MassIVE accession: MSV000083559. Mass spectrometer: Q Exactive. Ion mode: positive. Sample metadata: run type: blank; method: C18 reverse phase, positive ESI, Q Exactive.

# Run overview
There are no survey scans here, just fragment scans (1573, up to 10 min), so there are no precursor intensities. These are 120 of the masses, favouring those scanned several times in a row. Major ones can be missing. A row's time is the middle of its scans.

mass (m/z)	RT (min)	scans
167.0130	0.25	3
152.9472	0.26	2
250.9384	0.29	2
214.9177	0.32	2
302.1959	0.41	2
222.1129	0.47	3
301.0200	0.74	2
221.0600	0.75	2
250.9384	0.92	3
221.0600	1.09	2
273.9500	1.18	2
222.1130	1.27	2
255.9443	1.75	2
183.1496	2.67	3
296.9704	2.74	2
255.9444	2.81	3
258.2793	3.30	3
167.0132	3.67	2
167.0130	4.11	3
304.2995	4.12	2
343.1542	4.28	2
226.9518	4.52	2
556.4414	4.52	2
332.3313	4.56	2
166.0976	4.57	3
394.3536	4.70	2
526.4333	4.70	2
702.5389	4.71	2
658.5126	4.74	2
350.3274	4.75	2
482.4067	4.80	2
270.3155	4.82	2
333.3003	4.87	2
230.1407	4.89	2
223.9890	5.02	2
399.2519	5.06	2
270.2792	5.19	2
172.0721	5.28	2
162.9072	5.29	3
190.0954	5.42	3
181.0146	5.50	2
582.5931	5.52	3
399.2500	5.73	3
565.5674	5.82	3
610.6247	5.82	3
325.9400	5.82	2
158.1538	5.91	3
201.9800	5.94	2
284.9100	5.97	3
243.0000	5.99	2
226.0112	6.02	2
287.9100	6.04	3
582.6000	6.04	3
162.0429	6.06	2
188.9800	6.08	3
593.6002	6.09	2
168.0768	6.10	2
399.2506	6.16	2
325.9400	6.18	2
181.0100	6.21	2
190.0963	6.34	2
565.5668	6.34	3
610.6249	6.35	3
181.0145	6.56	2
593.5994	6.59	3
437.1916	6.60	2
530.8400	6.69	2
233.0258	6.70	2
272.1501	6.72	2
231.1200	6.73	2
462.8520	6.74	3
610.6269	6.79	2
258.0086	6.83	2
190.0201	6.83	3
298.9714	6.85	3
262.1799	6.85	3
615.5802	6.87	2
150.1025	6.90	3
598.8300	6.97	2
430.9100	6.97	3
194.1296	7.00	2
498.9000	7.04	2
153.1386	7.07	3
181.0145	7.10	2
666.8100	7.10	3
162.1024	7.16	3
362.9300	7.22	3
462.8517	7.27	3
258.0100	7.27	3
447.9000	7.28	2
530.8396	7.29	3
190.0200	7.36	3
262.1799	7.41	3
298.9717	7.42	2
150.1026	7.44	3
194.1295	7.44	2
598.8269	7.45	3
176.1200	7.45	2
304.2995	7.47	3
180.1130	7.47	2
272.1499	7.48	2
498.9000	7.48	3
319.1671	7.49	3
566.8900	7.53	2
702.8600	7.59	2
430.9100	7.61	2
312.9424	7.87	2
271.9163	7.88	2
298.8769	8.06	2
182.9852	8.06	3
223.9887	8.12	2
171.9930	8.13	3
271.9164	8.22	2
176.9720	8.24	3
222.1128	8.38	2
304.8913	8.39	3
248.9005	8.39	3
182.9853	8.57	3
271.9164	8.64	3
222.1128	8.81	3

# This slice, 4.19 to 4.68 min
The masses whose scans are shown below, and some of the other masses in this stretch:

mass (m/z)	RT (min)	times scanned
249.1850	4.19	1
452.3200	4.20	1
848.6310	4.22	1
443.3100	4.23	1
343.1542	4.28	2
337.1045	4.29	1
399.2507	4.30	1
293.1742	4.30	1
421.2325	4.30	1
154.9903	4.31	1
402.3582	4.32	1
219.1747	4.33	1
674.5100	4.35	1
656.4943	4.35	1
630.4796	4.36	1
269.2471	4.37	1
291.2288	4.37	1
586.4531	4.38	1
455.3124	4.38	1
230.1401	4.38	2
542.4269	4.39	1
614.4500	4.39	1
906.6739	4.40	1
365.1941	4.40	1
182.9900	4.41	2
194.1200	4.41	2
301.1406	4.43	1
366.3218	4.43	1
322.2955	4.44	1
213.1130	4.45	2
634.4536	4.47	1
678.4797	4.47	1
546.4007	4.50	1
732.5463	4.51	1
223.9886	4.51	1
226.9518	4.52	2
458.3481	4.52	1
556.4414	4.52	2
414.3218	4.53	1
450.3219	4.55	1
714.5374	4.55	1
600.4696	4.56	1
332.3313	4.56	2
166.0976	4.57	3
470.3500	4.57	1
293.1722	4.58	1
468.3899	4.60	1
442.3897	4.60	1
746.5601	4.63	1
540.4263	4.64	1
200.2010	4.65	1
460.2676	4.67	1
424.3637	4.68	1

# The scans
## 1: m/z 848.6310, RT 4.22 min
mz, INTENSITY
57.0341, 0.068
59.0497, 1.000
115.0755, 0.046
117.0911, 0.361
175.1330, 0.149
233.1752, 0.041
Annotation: Likely CC(O)COC(C)COC(C)COC(C)COC(C)COC(C)COC(C)COC(C)COC(C)COC(C)COC(C)COC(C)COC(C)COC(C)CO (C42H86O15, [M+NH4]+). Estimated probability 0.78. Class: Organooxygen compounds.
Possible structures for C42H86O15 [M+NH4]+ (probability): 0.78 CC(O)COC(C)COC(C)COC(C)COC(C)COC(C)COC(C)COC(C)COC(C)COC(C)COC(C)COC(C)COC(C)COC(C)CO; 0.22 none of these
Peak assignments: m/z 57.0341 C3H5O+; m/z 59.0497 C3H7O+; m/z 115.0755 C6H11O2+; m/z 117.0911 C6H13O2+; m/z 175.1330 C9H19O3+; m/z 233.1752 C12H25O4+

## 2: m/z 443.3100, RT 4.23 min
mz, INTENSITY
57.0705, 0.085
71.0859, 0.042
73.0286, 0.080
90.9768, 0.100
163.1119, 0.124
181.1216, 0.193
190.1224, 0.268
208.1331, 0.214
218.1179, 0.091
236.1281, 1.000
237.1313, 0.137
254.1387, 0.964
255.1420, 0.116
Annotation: Small ions: 163.1119 C11H15O+, 73.0286 C3H5O2+, 57.0705 C4H9+. No formula scored well. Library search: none.

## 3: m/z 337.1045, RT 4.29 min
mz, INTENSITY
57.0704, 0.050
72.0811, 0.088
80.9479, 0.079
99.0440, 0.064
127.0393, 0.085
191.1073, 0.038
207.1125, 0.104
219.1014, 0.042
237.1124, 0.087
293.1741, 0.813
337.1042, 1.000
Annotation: Tentative composition C18H18NaO5+. This scan alone may not settle the call.

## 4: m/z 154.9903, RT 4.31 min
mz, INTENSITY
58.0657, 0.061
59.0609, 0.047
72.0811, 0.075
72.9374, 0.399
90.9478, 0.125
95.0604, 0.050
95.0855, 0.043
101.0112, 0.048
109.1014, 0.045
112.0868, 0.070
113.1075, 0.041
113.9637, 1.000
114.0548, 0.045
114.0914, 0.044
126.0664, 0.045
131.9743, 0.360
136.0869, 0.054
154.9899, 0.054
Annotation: Reads as inorganic or metal-containing ion. Estimated probability 0.80.

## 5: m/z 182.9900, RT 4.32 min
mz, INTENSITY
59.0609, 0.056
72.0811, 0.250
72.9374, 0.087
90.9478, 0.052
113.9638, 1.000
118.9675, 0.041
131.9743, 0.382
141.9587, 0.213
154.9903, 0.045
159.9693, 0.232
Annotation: Reads as inorganic or metal-containing ion. This scan alone may not settle the call. Estimated probability 0.78.

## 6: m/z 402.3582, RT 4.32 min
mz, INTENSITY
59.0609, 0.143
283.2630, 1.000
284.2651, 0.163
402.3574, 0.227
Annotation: Tentative composition C23H48NO4+. This scan alone may not settle the call. Estimated probability 0.75.
Possible structures for C23H48NO4 [M]+ (probability): 0.21 2-hexadecanoyloxyethyl-bis(2-hydroxyethyl)-methylazanium, CCCCCCCCCCCCCCCC(=O)OCC[N+](C)(CCO)CCO; 0.79 none of these
Peak assignments: m/z 283.2630 C18H35O2+; m/z 402.3574 C23H48NO4+ (precursor)

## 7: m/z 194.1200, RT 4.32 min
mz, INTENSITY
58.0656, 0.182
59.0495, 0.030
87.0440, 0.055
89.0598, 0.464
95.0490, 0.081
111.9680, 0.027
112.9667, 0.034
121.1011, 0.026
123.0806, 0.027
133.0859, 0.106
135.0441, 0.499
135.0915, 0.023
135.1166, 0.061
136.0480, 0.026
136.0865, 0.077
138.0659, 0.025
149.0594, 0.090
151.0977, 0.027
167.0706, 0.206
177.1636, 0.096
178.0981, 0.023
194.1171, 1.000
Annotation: Likely formula C11H15NO2 ([M+H]+, ion C11H16NO2+). Estimated probability 0.83.
Peak assignments: m/z 58.0656 C3H8N+; m/z 59.0495 C3H7O+; m/z 87.0440 C4H7O2+; m/z 95.0490 C6H7O+ loss of C5H9NO; m/z 121.1011 C9H13+ loss of C2H3NO2; m/z 123.0806 C8H11O+ loss of C3H5NO; m/z 135.0441 C8H7O2+ loss of C3H9N; m/z 135.1166 C10H15+ loss of CHNO2; m/z 149.0594 C9H9O2+ loss of C2H7N; m/z 194.1171 C11H16NO2+ (precursor)

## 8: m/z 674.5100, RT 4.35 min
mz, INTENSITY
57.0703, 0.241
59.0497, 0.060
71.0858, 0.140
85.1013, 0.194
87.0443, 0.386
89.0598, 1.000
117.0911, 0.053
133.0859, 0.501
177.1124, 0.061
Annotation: [M+NH4]+ of C33H68O12; a weak lead is CCCCCCCCCCCOCCOCCOCCOCCOCCOCCOCCOCCOCCOCCOCCO or something close to it. Estimated probability 0.65. Class: Organooxygen compounds.
Peak assignments: m/z 57.0703 C4H9+; m/z 59.0497 C3H7O+; m/z 71.0858 C5H11+; m/z 85.1013 C6H13+; m/z 87.0443 C4H7O2+; m/z 89.0598 C4H9O2+; m/z 117.0911 C6H13O2+; m/z 133.0859 C6H13O3+; m/z 177.1124 C8H17O4+

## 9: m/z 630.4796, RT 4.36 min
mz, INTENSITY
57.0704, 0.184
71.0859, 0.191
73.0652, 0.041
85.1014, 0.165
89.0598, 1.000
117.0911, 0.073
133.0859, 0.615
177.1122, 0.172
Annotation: [M+NH4]+ of C31H64O11; a weak lead is CCCCCCCCCCCOCCOCCOCCOCCOCCOCCOCCOCCOCCOCCO or something close to it. Estimated probability 0.61. Class: Organooxygen compounds.
Peak assignments: m/z 57.0704 C4H9+; m/z 71.0859 C5H11+; m/z 73.0652 C4H9O+; m/z 85.1014 C6H13+; m/z 89.0598 C4H9O2+; m/z 117.0911 C6H13O2+; m/z 133.0859 C6H13O3+; m/z 177.1122 C8H17O4+

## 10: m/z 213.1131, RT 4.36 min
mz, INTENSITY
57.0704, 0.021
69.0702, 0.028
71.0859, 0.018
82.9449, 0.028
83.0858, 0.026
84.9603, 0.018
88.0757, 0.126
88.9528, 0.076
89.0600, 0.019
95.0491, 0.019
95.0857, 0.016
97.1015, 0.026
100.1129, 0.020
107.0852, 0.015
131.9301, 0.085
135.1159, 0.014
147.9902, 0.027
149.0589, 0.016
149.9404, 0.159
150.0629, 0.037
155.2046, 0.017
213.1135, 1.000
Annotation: Small ions: 107.0852 C8H11+, 97.1015 C7H13+, 95.0857 C7H11+, 89.0600 C4H9O2+, 88.0757 C4H10NO+, 83.0858 C6H11+, 71.0859 C5H11+, 69.0702 C5H9+, 57.0704 C4H9+. No formula scored well. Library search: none.

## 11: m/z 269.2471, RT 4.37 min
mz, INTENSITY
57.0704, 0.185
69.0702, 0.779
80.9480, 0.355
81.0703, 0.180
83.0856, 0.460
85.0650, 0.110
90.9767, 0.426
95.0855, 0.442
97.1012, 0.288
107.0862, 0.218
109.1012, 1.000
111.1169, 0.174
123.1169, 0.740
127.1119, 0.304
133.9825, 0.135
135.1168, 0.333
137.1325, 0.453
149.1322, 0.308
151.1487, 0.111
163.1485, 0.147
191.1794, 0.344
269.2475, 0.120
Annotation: Likely formula C17H32O2 ([M+H]+, ion C17H33O2+). Estimated probability 0.84.
Possible structures for C17H32O2 [M+H]+ (probability): 0.16 CC(O)CC1C(C)(O)CCC2C(C)(C)CCCC21C; 0.84 none of these
Peak assignments: m/z 57.0704 C4H9+; m/z 69.0702 C5H9+; m/z 81.0703 C6H9+; m/z 83.0856 C6H11+; m/z 85.0650 C5H9O+; m/z 95.0855 C7H11+; m/z 97.1012 C7H13+; m/z 107.0862 C8H11+; m/z 109.1012 C8H13+; m/z 111.1169 C8H15+; m/z 123.1169 C9H15+; m/z 127.1119 C8H15O+; m/z 135.1168 C10H15+; m/z 137.1325 C10H17+; m/z 151.1487 C11H19+; m/z 191.1794 C14H23+; m/z 269.2475 C17H33O2+ (precursor)

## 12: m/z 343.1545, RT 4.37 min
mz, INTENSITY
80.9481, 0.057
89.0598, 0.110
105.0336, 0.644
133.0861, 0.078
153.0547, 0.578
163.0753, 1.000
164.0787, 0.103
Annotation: Tentatively Di(propylene glycol) dibenzoate, CC(COCC(C)OC(=O)c1ccccc1)OC(=O)c1ccccc1 (C20H22O5, [M+H]+). Estimated probability 0.58. Class: Benzene and substituted derivatives.
Possible structures for C20H22O5 [M+H]+ (probability): 0.58 Di(propylene glycol) dibenzoate, CC(COCC(C)OC(=O)c1ccccc1)OC(=O)c1ccccc1; 0.11 2-(2-benzoyloxypropoxy)propyl benzoate, CC(COC(=O)c1ccccc1)OCC(C)OC(=O)c1ccccc1; 0.10 3-(3-benzoyloxypropoxy)propyl benzoate, O=C(OCCCOCCCOC(=O)c1ccccc1)c1ccccc1; 0.09 2-(1-benzoyloxypropan-2-yloxy)propyl benzoate, CC(COC(=O)c1ccccc1)OC(C)COC(=O)c1ccccc1; 0.12 none of these
Peak assignments: m/z 105.0336 C7H5O+; m/z 153.0547 C8H9O3+; m/z 163.0753 C10H11O2+

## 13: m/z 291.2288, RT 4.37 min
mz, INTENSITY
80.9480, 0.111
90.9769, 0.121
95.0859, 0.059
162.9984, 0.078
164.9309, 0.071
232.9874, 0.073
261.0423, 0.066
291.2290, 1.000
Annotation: Elutes with scan 11, and together they fit one molecule, C17H32O2, as [M+H]+ there and [M+Na]+ here. So this ion is probably C17H32NaO2+.

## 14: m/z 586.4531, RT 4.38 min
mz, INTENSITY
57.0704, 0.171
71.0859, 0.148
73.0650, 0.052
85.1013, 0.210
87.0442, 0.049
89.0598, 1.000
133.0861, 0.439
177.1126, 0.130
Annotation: [M+NH4]+ of C29H60O10; a weak lead is CCCCCCCCCCCOCCOCCOCCOCCOCCOCCOCCOCCOCCO or something close to it. Estimated probability 0.61. Class: Organooxygen compounds.
Peak assignments: m/z 57.0704 C4H9+; m/z 71.0859 C5H11+; m/z 73.0650 C4H9O+; m/z 85.1013 C6H13+; m/z 87.0442 C4H7O2+; m/z 89.0598 C4H9O2+; m/z 133.0861 C6H13O3+; m/z 177.1126 C8H17O4+

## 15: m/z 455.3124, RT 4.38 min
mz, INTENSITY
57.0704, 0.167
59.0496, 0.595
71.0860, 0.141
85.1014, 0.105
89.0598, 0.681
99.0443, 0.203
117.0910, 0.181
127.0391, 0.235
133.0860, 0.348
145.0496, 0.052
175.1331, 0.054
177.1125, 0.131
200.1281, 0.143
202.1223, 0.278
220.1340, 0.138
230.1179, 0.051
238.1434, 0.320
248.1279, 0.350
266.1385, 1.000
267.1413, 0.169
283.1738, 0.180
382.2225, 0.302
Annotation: Tentative formulas, best first: C24H43N2O6+, score 0.53. Under C24H43N2O6+: peaks explained: 382.2225 C20H32NO6+, 266.1385 C14H20NO4+, 248.1279 C14H18NO3+, 238.1434 C13H20NO3+, 230.1179 C14H16NO2+, 220.1340 C13H18NO2+, 202.1223 C13H16NO+, 200.1281 C10H18NO3+, 175.1331 C9H19O3+, 145.0496 C6H9O4+, 127.0391 C6H7O3+, 117.0910 C6H13O2+, 99.0443 C5H7O2+, 85.1014 C6H13+, 71.0860 C5H11+, 59.0496 C3H7O+, 57.0704 C4H9+. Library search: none.

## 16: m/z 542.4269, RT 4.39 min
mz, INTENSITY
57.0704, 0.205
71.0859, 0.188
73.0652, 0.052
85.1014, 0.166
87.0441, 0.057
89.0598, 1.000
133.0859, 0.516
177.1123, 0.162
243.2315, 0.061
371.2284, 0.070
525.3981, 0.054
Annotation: [M+NH4]+ of C27H56O9; a weak lead is CCCCCCCCCCCOCCOCCOCCOCCOCCOCCOCCOCCO or something close to it. Estimated probability 0.61. Class: Organooxygen compounds.
Peak assignments: m/z 57.0704 C4H9+; m/z 71.0859 C5H11+; m/z 73.0652 C4H9O+; m/z 85.1014 C6H13+; m/z 87.0441 C4H7O2+; m/z 89.0598 C4H9O2+; m/z 133.0859 C6H13O3+; m/z 177.1123 C8H17O4+; m/z 243.2315 C15H31O2+; m/z 371.2284 C16H35O9+; m/z 525.3981 C27H57O9+ loss of NH3

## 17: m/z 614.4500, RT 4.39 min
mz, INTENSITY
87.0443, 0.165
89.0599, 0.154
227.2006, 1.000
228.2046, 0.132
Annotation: [M+NH4]+ of C30H60O11; a weak lead is CCCCCCCCCCCC(=O)OCCOCCOCCOCCOCCOCCOCCOCCOCCO or something close to it. Estimated probability 0.60. Class: Fatty Acyls.
Peak assignments: m/z 87.0443 C4H7O2+; m/z 89.0599 C4H9O2+; m/z 227.2006 C14H27O2+

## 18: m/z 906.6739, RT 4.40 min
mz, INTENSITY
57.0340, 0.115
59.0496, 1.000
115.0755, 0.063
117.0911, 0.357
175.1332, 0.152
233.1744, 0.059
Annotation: Likely CC(O)COC(C)COC(C)COC(C)COC(C)COC(C)COC(C)COC(C)COC(C)COC(C)COC(C)COC(C)COC(C)COC(C)COC(C)CO (C45H92O16, [M+NH4]+). Estimated probability 0.78. Class: Organooxygen compounds.
Possible structures for C45H92O16 [M+NH4]+ (probability): 0.78 CC(O)COC(C)COC(C)COC(C)COC(C)COC(C)COC(C)COC(C)COC(C)COC(C)COC(C)COC(C)COC(C)COC(C)COC(C)CO; 0.22 none of these
Peak assignments: m/z 57.0340 C3H5O+; m/z 59.0496 C3H7O+; m/z 115.0755 C6H11O2+; m/z 117.0911 C6H13O2+; m/z 175.1332 C9H19O3+; m/z 233.1744 C12H25O4+

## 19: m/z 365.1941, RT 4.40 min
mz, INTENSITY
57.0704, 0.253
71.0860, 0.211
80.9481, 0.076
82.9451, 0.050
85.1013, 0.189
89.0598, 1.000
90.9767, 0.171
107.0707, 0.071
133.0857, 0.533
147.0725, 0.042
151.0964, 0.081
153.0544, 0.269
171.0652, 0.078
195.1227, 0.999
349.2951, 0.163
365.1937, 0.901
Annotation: Likely formula C18H30O6 ([M+Na]+, ion C18H30NaO6+). This ion alone may not settle the call. Estimated probability 0.89.
Peak assignments: m/z 57.0704 C4H9+; m/z 71.0860 C5H11+; m/z 85.1013 C6H13+; m/z 89.0598 C4H9O2+; m/z 107.0707 C4H11O3+; m/z 133.0857 C6H13O3+; m/z 151.0964 C6H15O4+; m/z 153.0544 C8H9O3+; m/z 171.0652 C8H11O4+; m/z 195.1227 C8H19O5+; m/z 365.1937 C18H30NaO6+ (precursor)

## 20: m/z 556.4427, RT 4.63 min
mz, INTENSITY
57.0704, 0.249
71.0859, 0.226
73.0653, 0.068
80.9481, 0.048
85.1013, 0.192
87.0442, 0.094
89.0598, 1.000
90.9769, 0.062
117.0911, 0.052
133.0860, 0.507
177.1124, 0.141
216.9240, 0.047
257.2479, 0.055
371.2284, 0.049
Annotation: Likely Octaethylene glycol monododecyl ether, CCCCCCCCCCCCOCCOCCOCCOCCOCCOCCOCCOCCO or a close isomer (C28H58O9, [M+NH4]+). Estimated probability 0.73. Class: Organooxygen compounds.
Peak assignments: m/z 57.0704 C4H9+; m/z 71.0859 C5H11+; m/z 73.0653 C4H9O+; m/z 85.1013 C6H13+; m/z 87.0442 C4H7O2+; m/z 89.0598 C4H9O2+; m/z 117.0911 C6H13O2+; m/z 133.0860 C6H13O3+; m/z 177.1124 C8H17O4+; m/z 257.2479 C16H33O2+; m/z 371.2284 C16H35O9+

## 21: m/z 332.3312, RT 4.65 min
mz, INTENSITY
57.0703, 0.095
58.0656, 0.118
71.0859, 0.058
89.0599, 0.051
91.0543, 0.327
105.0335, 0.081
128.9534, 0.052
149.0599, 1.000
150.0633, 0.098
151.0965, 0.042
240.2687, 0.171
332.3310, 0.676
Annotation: Composition C23H42N+; not identified further.

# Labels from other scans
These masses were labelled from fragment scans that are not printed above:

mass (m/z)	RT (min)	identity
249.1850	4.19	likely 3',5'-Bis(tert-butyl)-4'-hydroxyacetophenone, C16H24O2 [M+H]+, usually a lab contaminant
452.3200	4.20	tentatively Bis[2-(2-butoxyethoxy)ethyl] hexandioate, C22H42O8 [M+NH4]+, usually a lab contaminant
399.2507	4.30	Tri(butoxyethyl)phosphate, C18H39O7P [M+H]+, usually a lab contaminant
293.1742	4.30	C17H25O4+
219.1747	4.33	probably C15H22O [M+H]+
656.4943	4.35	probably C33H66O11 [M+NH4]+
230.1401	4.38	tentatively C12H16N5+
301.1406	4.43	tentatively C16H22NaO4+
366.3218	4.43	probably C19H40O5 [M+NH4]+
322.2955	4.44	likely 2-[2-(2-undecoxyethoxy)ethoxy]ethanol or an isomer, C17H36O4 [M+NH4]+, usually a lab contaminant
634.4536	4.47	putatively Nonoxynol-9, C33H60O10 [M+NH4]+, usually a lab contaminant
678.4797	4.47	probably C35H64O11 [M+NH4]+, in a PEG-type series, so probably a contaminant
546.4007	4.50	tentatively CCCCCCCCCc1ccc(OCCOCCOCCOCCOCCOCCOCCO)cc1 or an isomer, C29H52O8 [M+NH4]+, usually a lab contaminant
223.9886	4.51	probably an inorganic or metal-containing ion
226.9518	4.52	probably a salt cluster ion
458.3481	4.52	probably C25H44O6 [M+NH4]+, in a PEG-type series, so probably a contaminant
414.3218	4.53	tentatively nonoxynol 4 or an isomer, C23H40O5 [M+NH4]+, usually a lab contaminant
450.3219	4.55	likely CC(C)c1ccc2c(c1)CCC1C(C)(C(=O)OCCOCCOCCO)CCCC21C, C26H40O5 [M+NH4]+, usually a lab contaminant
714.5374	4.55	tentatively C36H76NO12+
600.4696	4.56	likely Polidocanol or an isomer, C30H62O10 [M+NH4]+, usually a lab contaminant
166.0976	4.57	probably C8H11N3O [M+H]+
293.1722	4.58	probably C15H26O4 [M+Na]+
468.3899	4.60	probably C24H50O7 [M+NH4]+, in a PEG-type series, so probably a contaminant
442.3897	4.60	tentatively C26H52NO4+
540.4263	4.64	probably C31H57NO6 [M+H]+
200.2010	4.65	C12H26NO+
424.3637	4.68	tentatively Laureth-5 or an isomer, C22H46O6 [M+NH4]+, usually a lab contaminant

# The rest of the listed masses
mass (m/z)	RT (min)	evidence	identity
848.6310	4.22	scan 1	likely CC(O)COC(C)COC(C)COC(C)COC(C)COC(C)COC(C)COC(C)COC(C)COC(C)COC(C)COC(C)COC(C)COC(C)CO, C42H86O15 [M+NH4]+, usually a lab contaminant
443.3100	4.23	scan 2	no label
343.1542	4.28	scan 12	tentatively Di(propylene glycol) dibenzoate, C20H22O5 [M+H]+, usually a lab contaminant
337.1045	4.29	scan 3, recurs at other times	tentatively C18H18NaO5+ (perhaps background, or a peak's tail)
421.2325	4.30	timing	probably [M+Na]+ of the molecule that gives 399.2507 (Tri(butoxyethyl)phosphate), usually a lab contaminant
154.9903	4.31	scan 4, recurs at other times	probably an inorganic or metal-containing ion (perhaps background, or a peak's tail)
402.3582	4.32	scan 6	tentatively C23H48NO4+
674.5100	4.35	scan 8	tentatively CCCCCCCCCCCOCCOCCOCCOCCOCCOCCOCCOCCOCCOCCOCCO or an isomer, C33H68O12 [M+NH4]+, usually a lab contaminant
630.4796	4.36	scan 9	tentatively CCCCCCCCCCCOCCOCCOCCOCCOCCOCCOCCOCCOCCOCCO or an isomer, C31H64O11 [M+NH4]+, usually a lab contaminant
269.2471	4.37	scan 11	probably C17H32O2 [M+H]+
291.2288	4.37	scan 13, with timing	probably [M+Na]+ of the molecule that gives 269.2471 (C17H32O2)
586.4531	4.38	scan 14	tentatively CCCCCCCCCCCOCCOCCOCCOCCOCCOCCOCCOCCOCCO or an isomer, C29H60O10 [M+NH4]+, usually a lab contaminant
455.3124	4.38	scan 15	no label
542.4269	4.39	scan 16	tentatively CCCCCCCCCCCOCCOCCOCCOCCOCCOCCOCCOCCO or an isomer, C27H56O9 [M+NH4]+, usually a lab contaminant
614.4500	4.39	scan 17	tentatively CCCCCCCCCCCC(=O)OCCOCCOCCOCCOCCOCCOCCOCCOCCO or an isomer, C30H60O11 [M+NH4]+, usually a lab contaminant
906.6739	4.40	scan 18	likely CC(O)COC(C)COC(C)COC(C)COC(C)COC(C)COC(C)COC(C)COC(C)COC(C)COC(C)COC(C)COC(C)COC(C)COC(C)CO, C45H92O16 [M+NH4]+, usually a lab contaminant
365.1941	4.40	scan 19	probably C18H30O6 [M+Na]+
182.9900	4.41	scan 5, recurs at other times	probably an inorganic or metal-containing ion (perhaps background, or a peak's tail)
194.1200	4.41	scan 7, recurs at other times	probably C11H15NO2 [M+H]+ (perhaps background, or a peak's tail)
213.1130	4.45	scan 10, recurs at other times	no label (perhaps background, or a peak's tail)
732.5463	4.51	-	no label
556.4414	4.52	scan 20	likely Octaethylene glycol monododecyl ether or an isomer, C28H58O9 [M+NH4]+, usually a lab contaminant
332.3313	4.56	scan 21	probably C23H42N+
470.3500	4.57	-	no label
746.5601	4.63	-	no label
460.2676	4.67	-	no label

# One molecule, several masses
- At 4.30 min, 2 masses probably come from one molecule, Tri(butoxyethyl)phosphate (C18H39O7P), usually a lab contaminant: 399.2507 [M+H]+ and 421.2325 [M+Na]+.
- At 4.37 min, 2 masses probably come from one molecule, C17H32O2: 269.2471 [M+H]+ and 291.2288 [M+Na]+.